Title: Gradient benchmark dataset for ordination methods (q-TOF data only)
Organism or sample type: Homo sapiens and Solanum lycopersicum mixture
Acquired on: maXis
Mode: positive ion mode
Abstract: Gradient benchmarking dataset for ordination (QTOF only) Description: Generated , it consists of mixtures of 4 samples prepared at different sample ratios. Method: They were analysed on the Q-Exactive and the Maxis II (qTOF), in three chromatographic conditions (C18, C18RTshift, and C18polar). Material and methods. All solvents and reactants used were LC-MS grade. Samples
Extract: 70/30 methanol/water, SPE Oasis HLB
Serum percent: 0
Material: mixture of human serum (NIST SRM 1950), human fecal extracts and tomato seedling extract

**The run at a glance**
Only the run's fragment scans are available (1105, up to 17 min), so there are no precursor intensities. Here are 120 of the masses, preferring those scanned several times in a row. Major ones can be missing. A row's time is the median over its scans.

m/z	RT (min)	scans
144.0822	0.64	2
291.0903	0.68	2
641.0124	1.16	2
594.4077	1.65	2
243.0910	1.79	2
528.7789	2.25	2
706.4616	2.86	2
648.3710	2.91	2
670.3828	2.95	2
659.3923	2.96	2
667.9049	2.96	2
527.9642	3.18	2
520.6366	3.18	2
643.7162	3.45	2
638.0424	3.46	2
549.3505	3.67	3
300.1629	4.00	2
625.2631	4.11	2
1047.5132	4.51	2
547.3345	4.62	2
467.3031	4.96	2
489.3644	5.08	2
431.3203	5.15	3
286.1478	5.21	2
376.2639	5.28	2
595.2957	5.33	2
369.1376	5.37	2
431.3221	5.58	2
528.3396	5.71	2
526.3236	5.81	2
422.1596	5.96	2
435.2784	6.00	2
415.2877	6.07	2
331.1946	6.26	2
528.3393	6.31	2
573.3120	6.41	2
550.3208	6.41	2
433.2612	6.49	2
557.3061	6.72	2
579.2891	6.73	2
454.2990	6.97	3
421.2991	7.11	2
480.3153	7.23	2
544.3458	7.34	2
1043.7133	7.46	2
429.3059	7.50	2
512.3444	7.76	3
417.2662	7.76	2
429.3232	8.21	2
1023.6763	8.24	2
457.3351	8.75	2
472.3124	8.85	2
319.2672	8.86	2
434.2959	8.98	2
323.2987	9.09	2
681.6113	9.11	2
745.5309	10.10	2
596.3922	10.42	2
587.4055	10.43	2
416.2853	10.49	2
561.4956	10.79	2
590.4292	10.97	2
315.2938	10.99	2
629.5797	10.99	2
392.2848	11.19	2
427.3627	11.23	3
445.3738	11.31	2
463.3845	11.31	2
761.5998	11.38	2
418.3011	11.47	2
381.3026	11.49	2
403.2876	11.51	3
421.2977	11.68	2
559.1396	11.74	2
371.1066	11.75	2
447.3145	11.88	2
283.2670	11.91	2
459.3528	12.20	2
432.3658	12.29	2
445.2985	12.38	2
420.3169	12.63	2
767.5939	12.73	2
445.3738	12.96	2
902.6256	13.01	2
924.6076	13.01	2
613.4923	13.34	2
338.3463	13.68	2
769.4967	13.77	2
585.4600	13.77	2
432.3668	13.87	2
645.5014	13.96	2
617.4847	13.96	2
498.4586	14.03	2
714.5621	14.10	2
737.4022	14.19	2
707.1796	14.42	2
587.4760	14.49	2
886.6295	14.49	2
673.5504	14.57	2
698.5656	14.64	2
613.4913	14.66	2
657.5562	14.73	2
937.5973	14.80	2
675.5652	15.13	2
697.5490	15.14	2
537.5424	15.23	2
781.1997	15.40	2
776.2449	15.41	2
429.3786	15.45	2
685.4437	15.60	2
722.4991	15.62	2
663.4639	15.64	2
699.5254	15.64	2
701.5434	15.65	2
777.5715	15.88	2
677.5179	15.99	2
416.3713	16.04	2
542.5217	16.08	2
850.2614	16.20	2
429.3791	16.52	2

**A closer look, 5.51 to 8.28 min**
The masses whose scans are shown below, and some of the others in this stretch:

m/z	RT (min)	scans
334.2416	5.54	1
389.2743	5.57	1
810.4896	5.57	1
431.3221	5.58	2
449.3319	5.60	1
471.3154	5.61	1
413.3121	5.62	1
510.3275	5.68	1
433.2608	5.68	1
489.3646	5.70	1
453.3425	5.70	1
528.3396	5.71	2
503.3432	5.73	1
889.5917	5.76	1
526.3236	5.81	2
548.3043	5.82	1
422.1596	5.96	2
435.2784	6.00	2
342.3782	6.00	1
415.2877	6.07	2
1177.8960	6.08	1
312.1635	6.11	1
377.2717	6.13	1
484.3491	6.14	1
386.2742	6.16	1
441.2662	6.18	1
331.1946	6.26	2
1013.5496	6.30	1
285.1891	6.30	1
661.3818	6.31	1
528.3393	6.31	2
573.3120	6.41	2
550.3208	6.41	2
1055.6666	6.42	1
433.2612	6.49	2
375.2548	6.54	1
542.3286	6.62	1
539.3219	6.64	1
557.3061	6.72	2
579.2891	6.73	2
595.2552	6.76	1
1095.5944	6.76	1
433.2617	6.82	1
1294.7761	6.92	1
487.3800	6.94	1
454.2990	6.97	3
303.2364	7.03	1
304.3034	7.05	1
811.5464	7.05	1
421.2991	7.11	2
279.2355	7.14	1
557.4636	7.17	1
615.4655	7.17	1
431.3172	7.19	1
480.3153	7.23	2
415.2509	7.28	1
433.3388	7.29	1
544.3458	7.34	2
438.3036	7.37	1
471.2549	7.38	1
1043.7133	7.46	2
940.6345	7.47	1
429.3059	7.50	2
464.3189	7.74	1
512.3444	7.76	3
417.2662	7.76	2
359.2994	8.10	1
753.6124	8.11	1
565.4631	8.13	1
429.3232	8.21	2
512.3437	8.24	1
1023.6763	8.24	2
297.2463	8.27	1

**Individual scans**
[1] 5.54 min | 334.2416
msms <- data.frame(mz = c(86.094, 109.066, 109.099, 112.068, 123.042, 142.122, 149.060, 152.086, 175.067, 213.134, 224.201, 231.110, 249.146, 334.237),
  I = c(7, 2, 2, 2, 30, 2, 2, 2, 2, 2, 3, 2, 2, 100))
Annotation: Likely formula C20H31NO3 ([M+H]+, ion C20H32NO3+). This scan alone may not settle the call. (p = 0.80).
Assigned peaks:
- 334.237 C20H32NO3+ precursor
- 249.146 C15H21O3+ (loss of C5H11N)
- 224.201 C14H26NO+
- 149.060 C9H9O2+
- 142.122 C8H16NO+
- 123.042 C7H7O2+
- 109.099 C8H13+
- 109.066 C7H9O+
Candidates for C20H31NO3 [M+H]+, with the chance of each:
- O=C(CCCCCCCCc1ccc(O)c(O)c1)N1CCCCC1 (in silico), p=15%
- none of these, p=85%

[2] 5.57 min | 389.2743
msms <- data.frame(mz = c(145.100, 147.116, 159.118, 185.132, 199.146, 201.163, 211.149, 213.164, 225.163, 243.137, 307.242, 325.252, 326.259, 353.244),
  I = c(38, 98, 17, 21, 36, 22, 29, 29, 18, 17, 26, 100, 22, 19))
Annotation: [M+H]+ of C24H36O4; a weak lead is 3,12-Diketocholanic acid, CC(CCC(=O)O)C1CCC2C3CCC4CC(=O)CCC4(C)C3CC(=O)C12C or something close to it. (p = 0.52). Class: Steroids and steroid derivatives.
Assigned peaks:
- 353.244 C24H33O2+ (loss of 2 H2O)
- 325.252 C23H33O+ (loss of CH2O2 + H2O)
- 307.242 C23H31+
- 243.137 C16H19O2+
- 225.163 C17H21+
- 213.164 C16H21+
- 211.149 C16H19+
- 201.163 C15H21+
- 199.146 C15H19+
- 185.132 C14H17+
- 159.118 C12H15+
- 147.116 C11H15+
- 145.100 C11H13+
Candidates for C24H36O4 [M+H]+, with the chance of each:
- 3,12-Diketocholanic acid, CC(CCC(=O)O)C1CCC2C3CCC4CC(=O)CCC4(C)C3CC(=O)C12C, p=40%
- 7,12-Dioxo-5beta-cholan-24-oic acid, CC(CCC(=O)O)C1CCC2C3C(=O)CC4CCCCC4(C)C3CC(=O)C12C, p=3%
- none of these, p=57%

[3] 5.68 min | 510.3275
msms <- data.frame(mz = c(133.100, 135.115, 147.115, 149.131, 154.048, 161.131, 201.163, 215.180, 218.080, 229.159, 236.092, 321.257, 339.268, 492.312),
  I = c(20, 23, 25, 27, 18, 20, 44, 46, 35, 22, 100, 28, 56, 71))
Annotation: Best ion formula, uncertain: C31H44NO5+. (p = 0.70).
Assigned peaks:
- 492.312 C31H42NO4+ (loss of H2O)
- 339.268 C24H35O+
- 321.257 C24H33+
- 236.092 C12H14NO4+
- 229.159 C16H21O+
- 218.080 C12H12NO3+
- 215.180 C16H23+
- 201.163 C15H21+
- 161.131 C12H17+
- 149.131 C11H17+
- 147.115 C11H15+
- 133.100 C10H13+
Candidates for C31H45NO6 [M+H-H2O]+, with the chance of each:
- CC(CCC(=O)Nc1ccc(O)c(C(=O)O)c1)C1CCC2C3CCC4CC(O)CCC4(C)C3CC(O)C12C (in silico), p=20%
- none of these, p=80%

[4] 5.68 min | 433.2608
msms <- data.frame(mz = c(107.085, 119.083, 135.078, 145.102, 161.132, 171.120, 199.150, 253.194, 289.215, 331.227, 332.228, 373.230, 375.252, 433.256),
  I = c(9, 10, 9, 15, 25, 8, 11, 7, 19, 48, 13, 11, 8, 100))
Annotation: Best ion formula, uncertain: C23H38NaO6+. This scan alone may not settle the call. (p = 0.71).
Assigned peaks:
- 433.256 C23H38NaO6+ precursor
- 199.150 C15H19+
- 161.132 C12H17+
- 145.102 C11H13+
- 135.078 C7H12NaO+

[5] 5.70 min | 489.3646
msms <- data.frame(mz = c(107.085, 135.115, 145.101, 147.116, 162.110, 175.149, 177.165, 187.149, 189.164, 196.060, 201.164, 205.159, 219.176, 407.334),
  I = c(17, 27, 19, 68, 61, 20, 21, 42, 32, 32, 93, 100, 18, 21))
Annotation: [M+H]+ of C30H48O5; a weak lead is euscaphic acid, CC1CCC2(C(=O)O)CCC3(C)C(=CCC4C5(C)CC(O)C(O)C(C)(C)C5CCC43C)C2C1(C)O or something close to it. (p = 0.58). Class: Prenol lipids.
Assigned peaks:
- 407.334 C29H43O+
- 219.176 C15H23O+
- 205.159 C14H21O+
- 201.164 C15H21+
- 189.164 C14H21+
- 187.149 C14H19+
- 177.165 C13H21+
- 175.149 C13H19+
- 147.116 C11H15+
- 145.101 C11H13+
- 135.115 C10H15+
- 107.085 C8H11+
Candidates for C30H48O5 [M+H]+, with the chance of each:
- euscaphic acid, CC1CCC2(C(=O)O)CCC3(C)C(=CCC4C5(C)CC(O)C(O)C(C)(C)C5CCC43C)C2C1(C)O, p=19%
- CC1(C)CCC2(C(=O)O)CCC3(C)C(=CCC4C5(C)CC(O)C(O)C(C)(C)C5CCC43C)C2(O)C1, p=5%
- CC1CCC2(C(=O)O)CCC3(C)C(=CCC4C5(C)CC(O)OCC(C)(C)C5CCC43C)C2C1(C)O, p=4%
- CC1C(O)CC2(C(=O)O)CCC3(C)C(=CCC4C5(C)CC(O)C(O)C(C)(C)C5CCC43C)C2C1C, p=4%
- none of these, p=68%

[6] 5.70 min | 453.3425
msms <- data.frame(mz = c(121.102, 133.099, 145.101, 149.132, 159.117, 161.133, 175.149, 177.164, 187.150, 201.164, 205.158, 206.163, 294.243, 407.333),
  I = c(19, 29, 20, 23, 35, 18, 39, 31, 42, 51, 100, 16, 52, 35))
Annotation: Comes out with scan 5, and together they fit one molecule, C30H48O5, as [M+H]+ there and [M+H-2H2O]+ here. From this scan alone: [M+H-H2O]+ of C30H46O4; a weak lead is C=C(C)C1CCC2(C(=O)O)CCC3(C)C(CCC4C5(C)CCC(=O)C(C)(C)C5C(O)CC43C)C12 or something close to it. (p = 0.51).
Assigned peaks:
- 407.333 C29H43O+ (loss of CH2O2)
- 205.158 C14H21O+
- 201.164 C15H21+
- 187.150 C14H19+
- 177.164 C13H21+
- 175.149 C13H19+
- 161.133 C12H17+
- 159.117 C12H15+
- 149.132 C11H17+
- 145.101 C11H13+
- 133.099 C10H13+
- 121.102 C9H13+
Candidates, with the chance of each:
- C=C(C)C1CCC2(C(=O)O)CCC3(C)C(CCC4C5(C)CCC(=O)C(C)(C)C5C(O)CC43C)C12 as [M+H-H2O]+, p=31%
- CC(C)C1C2CC3(CCC4(C)C(=CCC5C6(C)CCC(=O)C(C)(C)C6CCC54C)C13)C(=O)O2 as [M+H]+, p=4%
- none of these, p=65%

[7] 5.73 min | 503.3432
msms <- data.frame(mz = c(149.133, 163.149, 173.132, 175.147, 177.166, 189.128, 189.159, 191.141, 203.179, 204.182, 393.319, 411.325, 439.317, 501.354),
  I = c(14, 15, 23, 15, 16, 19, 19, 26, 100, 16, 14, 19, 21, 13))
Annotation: Likely Medicagenic acid, CC1(C)CCC2(C(=O)O)CCC3(C)C(=CCC4C5(C)CC(O)C(O)C(C)(C(=O)O)C5CCC43C)C2C1 or a close isomer (C30H46O6, [M+H]+). (p = 0.82). Class: Prenol lipids.
Assigned peaks:
- 439.317 C29H43O3+ (loss of CH2O2 + H2O)
- 411.325 C28H43O2+ (loss of C2H4O4)
- 203.179 C15H23+
- 191.141 C13H19O+
- 189.128 C13H17O+
- 177.166 C13H21+
- 175.147 C13H19+
- 173.132 C13H17+
- 163.149 C12H19+
- 149.133 C11H17+
Candidates for C30H46O6 [M+H]+, with the chance of each:
- Medicagenic acid, CC1(C)CCC2(C(=O)O)CCC3(C)C(=CCC4C5(C)CC(O)C(O)C(C)(C(=O)O)C5CCC43C)C2C1, p=38%
- none of these, p=62%

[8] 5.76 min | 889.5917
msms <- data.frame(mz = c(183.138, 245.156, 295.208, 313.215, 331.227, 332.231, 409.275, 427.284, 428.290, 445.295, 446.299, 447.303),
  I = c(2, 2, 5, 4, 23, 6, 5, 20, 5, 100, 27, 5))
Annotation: Best ion formula, uncertain: C54H81O10+. (p = 0.77).
Assigned peaks:
- 445.295 C27H41O5+
- 427.284 C27H39O4+
- 331.227 C21H31O3+
- 313.215 C21H29O2+
- 295.208 C21H27O+

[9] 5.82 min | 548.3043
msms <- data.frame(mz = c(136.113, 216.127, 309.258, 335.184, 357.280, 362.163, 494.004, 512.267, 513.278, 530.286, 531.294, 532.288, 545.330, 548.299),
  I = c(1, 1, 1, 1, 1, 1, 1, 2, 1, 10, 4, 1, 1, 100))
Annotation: Tentatively Prostaglandin E2 p-benzamidophenyl ester, CCCCCC(O)C=CC1C(O)CC(=O)C1CC=CCCCC(=O)Oc1ccc(NC(=O)c2ccccc2)cc1 (C33H41NO6, [M+H]+). (p = 0.53).
Assigned peaks:
- 548.299 C33H42NO6+ precursor
- 530.286 C33H40NO5+ (loss of H2O)
- 362.163 C19H24NO6+
- 357.280 C24H37O2+
- 335.184 C19H27O5+
- 309.258 C23H33+
- 136.113 C9H14N+
Candidates for C33H41NO6 [M+H]+, with the chance of each:
- Prostaglandin E2 p-benzamidophenyl ester, CCCCCC(O)C=CC1C(O)CC(=O)C1CC=CCCCC(=O)Oc1ccc(NC(=O)c2ccccc2)cc1, p=53%
- none of these, p=47%

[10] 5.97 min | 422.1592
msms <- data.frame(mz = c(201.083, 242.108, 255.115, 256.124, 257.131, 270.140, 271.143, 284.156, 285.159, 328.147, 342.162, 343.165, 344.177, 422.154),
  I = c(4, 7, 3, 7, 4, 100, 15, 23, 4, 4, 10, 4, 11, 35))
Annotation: [M+H]+ of C20H24FN3O4S; a weak lead is CC(C)c1nc(N(C)S(C)(=O)=O)nc(-c2ccc(F)cc2)c1C=CC1OCCO1 or something close to it. (p = 0.52).
Assigned peaks:
- 422.154 C20H25FN3O4S+ precursor
- 344.177 C19H23FN3O2+ (loss of CH2O2S)
- 256.124 C15H15FN3+
- 242.108 C14H13FN3+

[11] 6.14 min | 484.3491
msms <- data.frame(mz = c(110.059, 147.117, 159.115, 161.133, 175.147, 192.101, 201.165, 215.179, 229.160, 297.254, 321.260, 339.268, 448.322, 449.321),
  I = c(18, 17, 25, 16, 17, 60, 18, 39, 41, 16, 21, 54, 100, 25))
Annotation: Likely formula C30H45NO4 ([M+H]+, ion C30H46NO4+). (p = 0.96).
Assigned peaks:
- 448.322 C30H42NO2+ (loss of 2 H2O)
- 339.268 C24H35O+
- 321.260 C24H33+
- 297.254 C22H33+
- 229.160 C16H21O+
- 215.179 C16H23+
- 201.165 C15H21+
- 192.101 C11H14NO2+
- 175.147 C13H19+
- 161.133 C12H17+
- 159.115 C12H15+
- 147.117 C11H15+
- 110.059 C6H8NO+
Candidates for C30H45NO4 [M+H]+, with the chance of each:
- CC(CCC(=O)Nc1ccccc1O)C1CCC2C3CCC4CC(O)CCC4(C)C3CC(O)C12C (in silico), p=13%
- none of these, p=87%

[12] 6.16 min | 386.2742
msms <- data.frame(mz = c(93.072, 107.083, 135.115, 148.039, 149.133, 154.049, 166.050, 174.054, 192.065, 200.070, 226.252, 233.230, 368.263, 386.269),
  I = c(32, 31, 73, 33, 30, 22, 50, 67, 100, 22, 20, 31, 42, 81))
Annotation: Composition C24H36NO3+; not identified further. (p = 0.98).
Assigned peaks:
- 386.269 C24H36NO3+ precursor
- 368.263 C24H34NO2+ (loss of H2O)
- 200.070 C12H10NO2+
- 192.065 C10H10NO3+
- 174.054 C10H8NO2+
- 166.050 C8H8NO3+
- 154.049 C7H8NO3+
- 149.133 C11H17+
- 148.039 C8H6NO2+
- 135.115 C10H15+
- 93.072 C7H9+

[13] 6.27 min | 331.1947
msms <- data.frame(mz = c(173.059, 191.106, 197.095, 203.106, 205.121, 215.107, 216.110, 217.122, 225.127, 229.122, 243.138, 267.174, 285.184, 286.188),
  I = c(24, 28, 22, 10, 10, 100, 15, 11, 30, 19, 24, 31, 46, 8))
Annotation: Tentatively Carnosol, CC(C)c1cc2c(c(O)c1O)C13CCCC(C)(C)C1CC2OC3=O (C20H26O4, [M+H]+). (p = 0.64).
Assigned peaks:
- 285.184 C19H25O2+ (loss of CH2O2)
- 267.174 C19H23O+ (loss of CH2O2 + H2O)
- 243.138 C16H19O2+ (loss of C4H8O2)
- 229.122 C15H17O2+
- 225.127 C16H17O+
- 217.122 C14H17O2+
- 215.107 C14H15O2+
- 205.121 C13H17O2+
- 203.106 C13H15O2+
- 197.095 C14H13O+
- 191.106 C12H15O2+
- 173.059 C11H9O2+
Candidates for C20H26O4 [M+H]+, with the chance of each:
- Carnosol, CC(C)c1cc2c(c(O)c1O)C13CCCC(C)(C)C1CC2OC3=O, p=64%
- CC(C)c1cc2c(c(O)c1O)C1C3CCC(C)(C)C1CC2OC3=O, p=5%
- CC(C)c1cc(O)c2c(c1O)C1CC3C(C)(C)CCCC23C(=O)O1, p=4%
- CC(C)C1=CC(=O)C2=C(CCC3C(C)(C)CCCC23C(=O)O)C1=O, p=3%
- none of these, p=24%

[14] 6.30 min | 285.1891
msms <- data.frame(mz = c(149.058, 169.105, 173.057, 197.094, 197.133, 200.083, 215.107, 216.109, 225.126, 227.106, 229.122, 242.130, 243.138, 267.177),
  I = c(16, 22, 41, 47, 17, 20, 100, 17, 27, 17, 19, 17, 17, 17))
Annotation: Composition C19H25O2+; not identified further. (p = 1.00).
Assigned peaks:
- 267.177 C19H23O+ (loss of H2O)
- 243.138 C16H19O2+ (loss of C3H6)
- 229.122 C15H17O2+ (loss of C4H8)
- 227.106 C15H15O2+ (loss of C4H10)
- 225.126 C16H17O+ (loss of C3H8O)
- 215.107 C14H15O2+ (loss of C5H10)
- 197.133 C15H17+ (loss of C4H8O2)
- 197.094 C14H13O+ (loss of C5H12O)
- 149.058 C9H9O2+

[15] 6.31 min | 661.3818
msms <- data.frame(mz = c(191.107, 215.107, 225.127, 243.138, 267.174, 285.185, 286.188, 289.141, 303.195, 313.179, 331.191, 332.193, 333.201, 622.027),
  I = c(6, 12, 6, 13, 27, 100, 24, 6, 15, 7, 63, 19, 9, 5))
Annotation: Appears at about the same time as scan 13, and the two masses fit one molecule, C20H26O4, as [M+H]+ there and [2M+H]+ here. That would make the ion C40H53O8+.
Assigned peaks:
- 331.191 C20H27O4+
- 313.179 C20H25O3+
- 303.195 C19H27O3+
- 289.141 C17H21O4+
- 285.185 C19H25O2+
- 267.174 C19H23O+
- 243.138 C16H19O2+
- 225.127 C16H17O+
- 215.107 C14H15O2+
- 191.107 C12H15O2+

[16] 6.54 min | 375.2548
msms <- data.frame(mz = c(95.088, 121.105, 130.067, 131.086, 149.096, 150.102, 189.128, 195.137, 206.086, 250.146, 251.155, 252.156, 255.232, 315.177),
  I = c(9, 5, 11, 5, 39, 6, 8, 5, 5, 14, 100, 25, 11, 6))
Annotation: Composition C21H36NaO4+; not identified further. Another ion of the same compound would help confirm this. Much of the strong signal is not assigned to this ion.

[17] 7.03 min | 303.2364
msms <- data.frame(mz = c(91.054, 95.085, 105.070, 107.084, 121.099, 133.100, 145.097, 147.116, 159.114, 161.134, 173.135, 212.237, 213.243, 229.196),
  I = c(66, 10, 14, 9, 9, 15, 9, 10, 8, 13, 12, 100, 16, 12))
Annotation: Composition C20H31O2+; not identified further. (p = 0.95).
Assigned peaks:
- 229.196 C17H25+ (loss of C3H6O2)
- 161.134 C12H17+
- 147.116 C11H15+
- 133.100 C10H13+
- 107.084 C8H11+
- 105.070 C8H9+
- 95.085 C7H11+
- 91.054 C7H7+

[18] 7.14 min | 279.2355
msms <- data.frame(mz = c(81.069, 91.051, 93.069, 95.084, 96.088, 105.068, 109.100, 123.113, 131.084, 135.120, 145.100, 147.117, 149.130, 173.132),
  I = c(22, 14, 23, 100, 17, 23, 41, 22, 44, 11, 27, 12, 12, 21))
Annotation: Probably FA 18:3, C18H30O2, as [M+H]+. (p = 0.79).
Assigned peaks:
- 147.117 C11H15+
- 145.100 C11H13+
- 131.084 C10H11+
- 109.100 C8H13+
- 105.068 C8H9+
- 95.084 C7H11+
- 93.069 C7H9+
- 81.069 C6H9+

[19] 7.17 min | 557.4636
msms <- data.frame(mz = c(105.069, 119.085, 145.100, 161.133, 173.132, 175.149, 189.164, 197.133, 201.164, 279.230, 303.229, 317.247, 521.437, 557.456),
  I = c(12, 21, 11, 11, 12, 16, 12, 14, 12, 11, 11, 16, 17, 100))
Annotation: Appears at about the same time as scan 18, and the two masses fit one molecule, C18H30O2, as [M+H]+ there and [2M+H]+ here. The ion is then C36H61O4+.
Assigned peaks:
- 557.456 C36H61O4+ precursor
- 521.437 C36H57O2+ (loss of 2 H2O)
- 317.247 C21H33O2+
- 303.229 C20H31O2+
- 279.230 C18H31O2+
- 201.164 C15H21+
- 197.133 C15H17+
- 189.164 C14H21+
- 175.149 C13H19+
- 173.132 C13H17+
- 161.133 C12H17+
- 145.100 C11H13+
- 119.085 C9H11+
- 105.069 C8H9+

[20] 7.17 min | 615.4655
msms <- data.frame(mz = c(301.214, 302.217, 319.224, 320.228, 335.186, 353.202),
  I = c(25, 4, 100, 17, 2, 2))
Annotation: Best ion formula, uncertain: C36H64NaO6+. This scan alone may not settle the call. (p = 0.86)

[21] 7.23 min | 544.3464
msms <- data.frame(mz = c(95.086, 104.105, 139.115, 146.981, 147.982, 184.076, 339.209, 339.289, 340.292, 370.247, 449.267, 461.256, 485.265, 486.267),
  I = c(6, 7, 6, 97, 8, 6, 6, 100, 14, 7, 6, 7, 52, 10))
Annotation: Best ion formula, uncertain: C28H51NO7P+. (p = 0.71). Class: Glycerophospholipids.
Assigned peaks:
- 485.265 C25H42O7P+ (loss of C3H9N)
- 449.267 C22H42O7P+ (loss of C6H9N)
- 339.289 C21H39O3+
- 339.209 C19H32O3P+
- 184.076 C12H10NO+
- 104.105 C5H14NO+
- 95.086 C7H11+

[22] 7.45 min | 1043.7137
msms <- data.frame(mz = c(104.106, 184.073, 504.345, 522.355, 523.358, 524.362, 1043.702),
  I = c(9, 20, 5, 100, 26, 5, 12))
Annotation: Composition C52H105N2O14P2+; not identified further. Much of the strong signal is not assigned to this ion.

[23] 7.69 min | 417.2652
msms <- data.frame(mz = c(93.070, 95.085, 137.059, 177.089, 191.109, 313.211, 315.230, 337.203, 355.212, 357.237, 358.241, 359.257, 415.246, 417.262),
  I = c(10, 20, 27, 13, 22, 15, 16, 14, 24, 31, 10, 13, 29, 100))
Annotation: Best ion formula, uncertain: C23H38NaO5+. This scan alone may not settle the call. (p = 0.75).
Assigned peaks:
- 417.262 C23H38NaO5+ precursor
- 357.237 C21H34NaO3+ (loss of C2H4O2)
- 337.203 C19H29O5+ (loss of C4H9Na)
- 313.211 C19H30NaO2+
- 191.109 C12H15O2+
- 93.070 C7H9+

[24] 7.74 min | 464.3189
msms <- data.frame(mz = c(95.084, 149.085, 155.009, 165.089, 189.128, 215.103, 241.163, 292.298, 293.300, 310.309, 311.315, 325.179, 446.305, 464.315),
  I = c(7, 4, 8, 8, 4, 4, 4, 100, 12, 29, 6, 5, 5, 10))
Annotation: A weak lead: LPE O-18:2, C23H46NO6P, [M+H]+. This scan alone may not settle the call. (p = 0.64).
Assigned peaks:
- 464.315 C23H47NO6P+ precursor
- 446.305 C23H45NO5P+ (loss of H2O)
- 325.179 C14H30O6P+
- 310.309 C20H40NO+
- 292.298 C20H38N+
- 215.103 C7H20O5P+
- 189.128 C13H17O+
- 165.089 C10H13O2+
- 155.009 C3H8O5P+
- 95.084 C7H11+

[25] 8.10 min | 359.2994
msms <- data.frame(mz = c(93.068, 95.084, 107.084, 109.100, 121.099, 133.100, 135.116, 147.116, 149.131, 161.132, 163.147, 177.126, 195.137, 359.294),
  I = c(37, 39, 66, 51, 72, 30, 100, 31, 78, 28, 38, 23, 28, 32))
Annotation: Tentatively Lithocholic acid, CC(CCC(=O)O)C1CCC2C3CCC4CC(O)CCC4(C)C3CCC12C (C24H40O3, [M+H-H2O]+). (p = 0.60). Class: Steroids and steroid derivatives.
Assigned peaks:
- 359.294 C24H39O2+ precursor
- 195.137 C12H19O2+
- 177.126 C12H17O+
- 163.147 C12H19+
- 161.132 C12H17+
- 149.131 C11H17+
- 147.116 C11H15+
- 135.116 C10H15+
- 133.100 C10H13+
- 121.099 C9H13+
- 109.100 C8H13+
- 107.084 C8H11+
- 95.084 C7H11+
- 93.068 C7H9+
Candidates for C24H40O3 [M+H-H2O]+, with the chance of each:
- Lithocholic acid, CC(CCC(=O)O)C1CCC2C3CCC4CC(O)CCC4(C)C3CCC12C, p=60%
- CC(CCC(=O)O)C1CCC2C3CCC4CCCC(O)C4(C)C3CCC12C, p=4%
- 7alpha-Hydroxy-5beta-cholan-24-oic Acid, CC(CCC(=O)O)C1CCC2C3C(O)CC4CCCCC4(C)C3CCC12C, p=3%
- none of these, p=33%

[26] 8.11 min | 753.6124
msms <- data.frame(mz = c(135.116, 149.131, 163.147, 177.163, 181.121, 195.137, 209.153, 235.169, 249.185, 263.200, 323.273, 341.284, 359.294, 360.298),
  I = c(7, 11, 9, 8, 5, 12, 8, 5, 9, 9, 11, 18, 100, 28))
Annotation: Appears at about the same time as scan 25, and together they fit one molecule, C24H40O3, as [M+H-H2O]+ there and [2M+H]+ here. The ion is then C48H81O6+.
Assigned peaks:
- 359.294 C24H39O2+
- 341.284 C24H37O+
- 323.273 C24H35+
- 263.200 C17H27O2+
- 249.185 C16H25O2+
- 235.169 C15H23O2+
- 209.153 C13H21O2+
- 195.137 C12H19O2+
- 181.121 C11H17O2+
- 177.163 C13H21+
- 163.147 C12H19+
- 149.131 C11H17+
- 135.116 C10H15+

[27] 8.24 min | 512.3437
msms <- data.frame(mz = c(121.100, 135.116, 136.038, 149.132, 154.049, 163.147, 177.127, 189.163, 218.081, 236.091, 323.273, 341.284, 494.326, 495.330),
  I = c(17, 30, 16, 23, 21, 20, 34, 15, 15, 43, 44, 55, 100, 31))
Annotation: Likely formula C31H45NO5 ([M+H]+, ion C31H46NO5+). (p = 0.98). Class: Steroids and steroid derivatives.
Assigned peaks:
- 494.326 C31H44NO4+ (loss of H2O)
- 341.284 C24H37O+
- 323.273 C24H35+
- 236.091 C12H14NO4+
- 218.081 C12H12NO3+
- 189.163 C14H21+
- 177.127 C12H17O+
- 163.147 C12H19+
- 154.049 C7H8NO3+
- 149.132 C11H17+
- 136.038 C7H6NO2+
- 135.116 C10H15+
- 121.100 C9H13+
Candidates for C31H45NO5 [M+H]+, with the chance of each:
- CC(CCC(=O)Nc1ccc(O)c(C(=O)O)c1)C1CCC2C3CCC4CC(O)CCC4(C)C3CCC12C (in silico), p=20%
- CC(CCC(=O)Nc1ccc(O)c(C(=O)O)c1)C1CCC2C3C(O)CC4CCCCC4(C)C3CCC12C, p=5%
- none of these, p=75%

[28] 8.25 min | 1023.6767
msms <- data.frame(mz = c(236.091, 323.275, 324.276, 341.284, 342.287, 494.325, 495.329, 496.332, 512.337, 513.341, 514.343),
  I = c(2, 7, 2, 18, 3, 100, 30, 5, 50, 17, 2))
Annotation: Elutes with scan 27, and the two masses fit one molecule, C31H45NO5, as [M+H]+ there and [2M+H]+ here. So this ion is probably C62H91N2O10+.
Assigned peaks:
- 494.325 C31H44NO4+
- 341.284 C24H37O+
- 323.275 C24H35+
Candidates for C31H45NO5 [2M+H]+, with the chance of each:
- CC(CCC(=O)Nc1ccc(O)c(C(=O)O)c1)C1CCC2C3CCC4CC(O)CCC4(C)C3CCC12C (in silico), p=16%
- none of these, p=84%

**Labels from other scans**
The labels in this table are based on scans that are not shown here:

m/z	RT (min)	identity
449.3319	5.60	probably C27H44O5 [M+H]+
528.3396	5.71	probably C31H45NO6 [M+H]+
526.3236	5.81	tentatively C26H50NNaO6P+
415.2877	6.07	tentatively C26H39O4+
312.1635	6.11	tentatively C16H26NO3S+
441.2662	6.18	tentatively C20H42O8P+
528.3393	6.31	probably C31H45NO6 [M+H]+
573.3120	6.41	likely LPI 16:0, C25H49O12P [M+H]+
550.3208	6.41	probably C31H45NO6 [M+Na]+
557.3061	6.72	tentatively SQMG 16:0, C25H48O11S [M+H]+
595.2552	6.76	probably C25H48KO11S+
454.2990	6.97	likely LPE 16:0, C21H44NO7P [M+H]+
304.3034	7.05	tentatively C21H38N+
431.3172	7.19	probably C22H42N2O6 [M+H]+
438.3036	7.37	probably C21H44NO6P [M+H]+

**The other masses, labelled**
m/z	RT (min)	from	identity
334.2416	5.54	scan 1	probably C20H31NO3 [M+H]+
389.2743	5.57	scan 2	tentatively 3,12-Diketocholanic acid or an isomer, C24H36O4 [M+H]+
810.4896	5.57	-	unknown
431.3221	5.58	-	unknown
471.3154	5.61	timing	probably [M+Na]+ of the molecule that gives 449.3319 (C27H44O5)
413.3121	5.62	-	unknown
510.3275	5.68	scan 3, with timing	probably [M+H-H2O]+ of the molecule that gives 528.3396 (C31H45NO6)
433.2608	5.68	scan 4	tentatively C23H38NaO6+
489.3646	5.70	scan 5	tentatively euscaphic acid or an isomer, C30H48O5 [M+H]+
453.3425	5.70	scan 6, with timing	tentatively C=C(C)C1CCC2(C(=O)O)CCC3(C)C(CCC4C5(C)CCC(=O)C(C)(C)C5C(O)CC43C)C12 or an isomer, C30H46O4 [M+H-H2O]+, though it may just be [M+H-2H2O]+ of the molecule that gives 489.3646 (tentatively euscaphic acid or an isomer)
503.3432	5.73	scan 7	likely Medicagenic acid or an isomer, C30H46O6 [M+H]+
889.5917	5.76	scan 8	tentatively C54H81O10+
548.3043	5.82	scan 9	tentatively Prostaglandin E2 p-benzamidophenyl ester, C33H41NO6 [M+H]+
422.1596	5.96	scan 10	tentatively CC(C)c1nc(N(C)S(C)(=O)=O)nc(-c2ccc(F)cc2)c1C=CC1OCCO1 or an isomer, C20H24FN3O4S [M+H]+
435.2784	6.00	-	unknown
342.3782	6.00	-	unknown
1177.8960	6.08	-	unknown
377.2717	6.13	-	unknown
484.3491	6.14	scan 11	probably C30H45NO4 [M+H]+
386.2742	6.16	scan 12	C24H36NO3+
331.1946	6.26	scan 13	tentatively Carnosol, C20H26O4 [M+H]+
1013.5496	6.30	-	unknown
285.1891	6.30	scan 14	C19H25O2+
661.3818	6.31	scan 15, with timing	probably [2M+H]+ of the molecule that gives 331.1946 (tentatively Carnosol)
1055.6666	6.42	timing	probably [2M+H]+ of the molecule that gives 550.3208 (C31H45NO6)
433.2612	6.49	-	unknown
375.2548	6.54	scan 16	probably C21H36NaO4+ (the spectrum may be mixed)
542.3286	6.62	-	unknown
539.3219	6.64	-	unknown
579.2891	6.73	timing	probably [M+Na]+ of the molecule that gives 557.3061 (tentatively SQMG 16:0)
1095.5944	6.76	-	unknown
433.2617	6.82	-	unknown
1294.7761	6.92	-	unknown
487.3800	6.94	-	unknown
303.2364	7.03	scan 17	C20H31O2+
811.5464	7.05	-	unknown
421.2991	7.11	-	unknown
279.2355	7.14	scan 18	likely FA 18:3, C18H30O2 [M+H]+
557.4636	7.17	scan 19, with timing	probably [2M+H]+ of the molecule that gives 279.2355 (likely FA 18:3)
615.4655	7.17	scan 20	tentatively C36H64NaO6+
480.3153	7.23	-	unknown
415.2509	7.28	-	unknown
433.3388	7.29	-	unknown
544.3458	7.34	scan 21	tentatively C28H51NO7P+
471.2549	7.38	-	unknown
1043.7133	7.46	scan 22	probably C52H105N2O14P2+ (the spectrum may be mixed)
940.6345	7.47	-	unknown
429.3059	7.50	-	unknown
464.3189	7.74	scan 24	tentatively LPE O-18:2, C23H46NO6P [M+H]+
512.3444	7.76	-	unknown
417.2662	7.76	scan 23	tentatively C23H38NaO5+
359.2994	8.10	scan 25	tentatively Lithocholic acid, C24H40O3 [M+H-H2O]+
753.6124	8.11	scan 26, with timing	probably [2M+H]+ of the molecule that gives 359.2994 (tentatively Lithocholic acid)
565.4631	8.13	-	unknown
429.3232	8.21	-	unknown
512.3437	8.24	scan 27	probably C31H45NO5 [M+H]+
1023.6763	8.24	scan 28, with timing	probably [2M+H]+ of the molecule that gives 512.3437 (C31H45NO5)
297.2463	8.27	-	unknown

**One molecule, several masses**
- At 5.60 min, 2 masses probably come from one molecule, C27H44O5: 449.3319 [M+H]+ and 471.3154 [M+Na]+.
- At 5.71 min, 2 masses probably come from one molecule, C31H45NO6: 528.3396 [M+H]+ and 510.3275 [M+H-H2O]+.
- At 6.26 min, 2 masses probably come from one molecule, tentatively Carnosol (C20H26O4): 331.1946 [M+H]+ and 661.3818 [2M+H]+.
- At 6.41 min, 2 masses probably come from one molecule, C31H45NO6: 550.3208 [M+Na]+ and 1055.6666 [2M+H]+.
- At 6.72 min, 2 masses probably come from one molecule, tentatively SQMG 16:0 (C25H48O11S): 557.3061 [M+H]+ and 579.2891 [M+Na]+.
- At 7.14 min, 2 masses probably come from one molecule, likely FA 18:3 (C18H30O2): 279.2355 [M+H]+ and 557.4636 [2M+H]+.
- At 8.10 min, 2 masses probably come from one molecule, tentatively Lithocholic acid (C24H40O3): 359.2994 [M+H-H2O]+ and 753.6124 [2M+H]+.
- At 8.24 min, 2 masses probably come from one molecule, C31H45NO5: 512.3437 [M+H]+ and 1023.6763 [2M+H]+.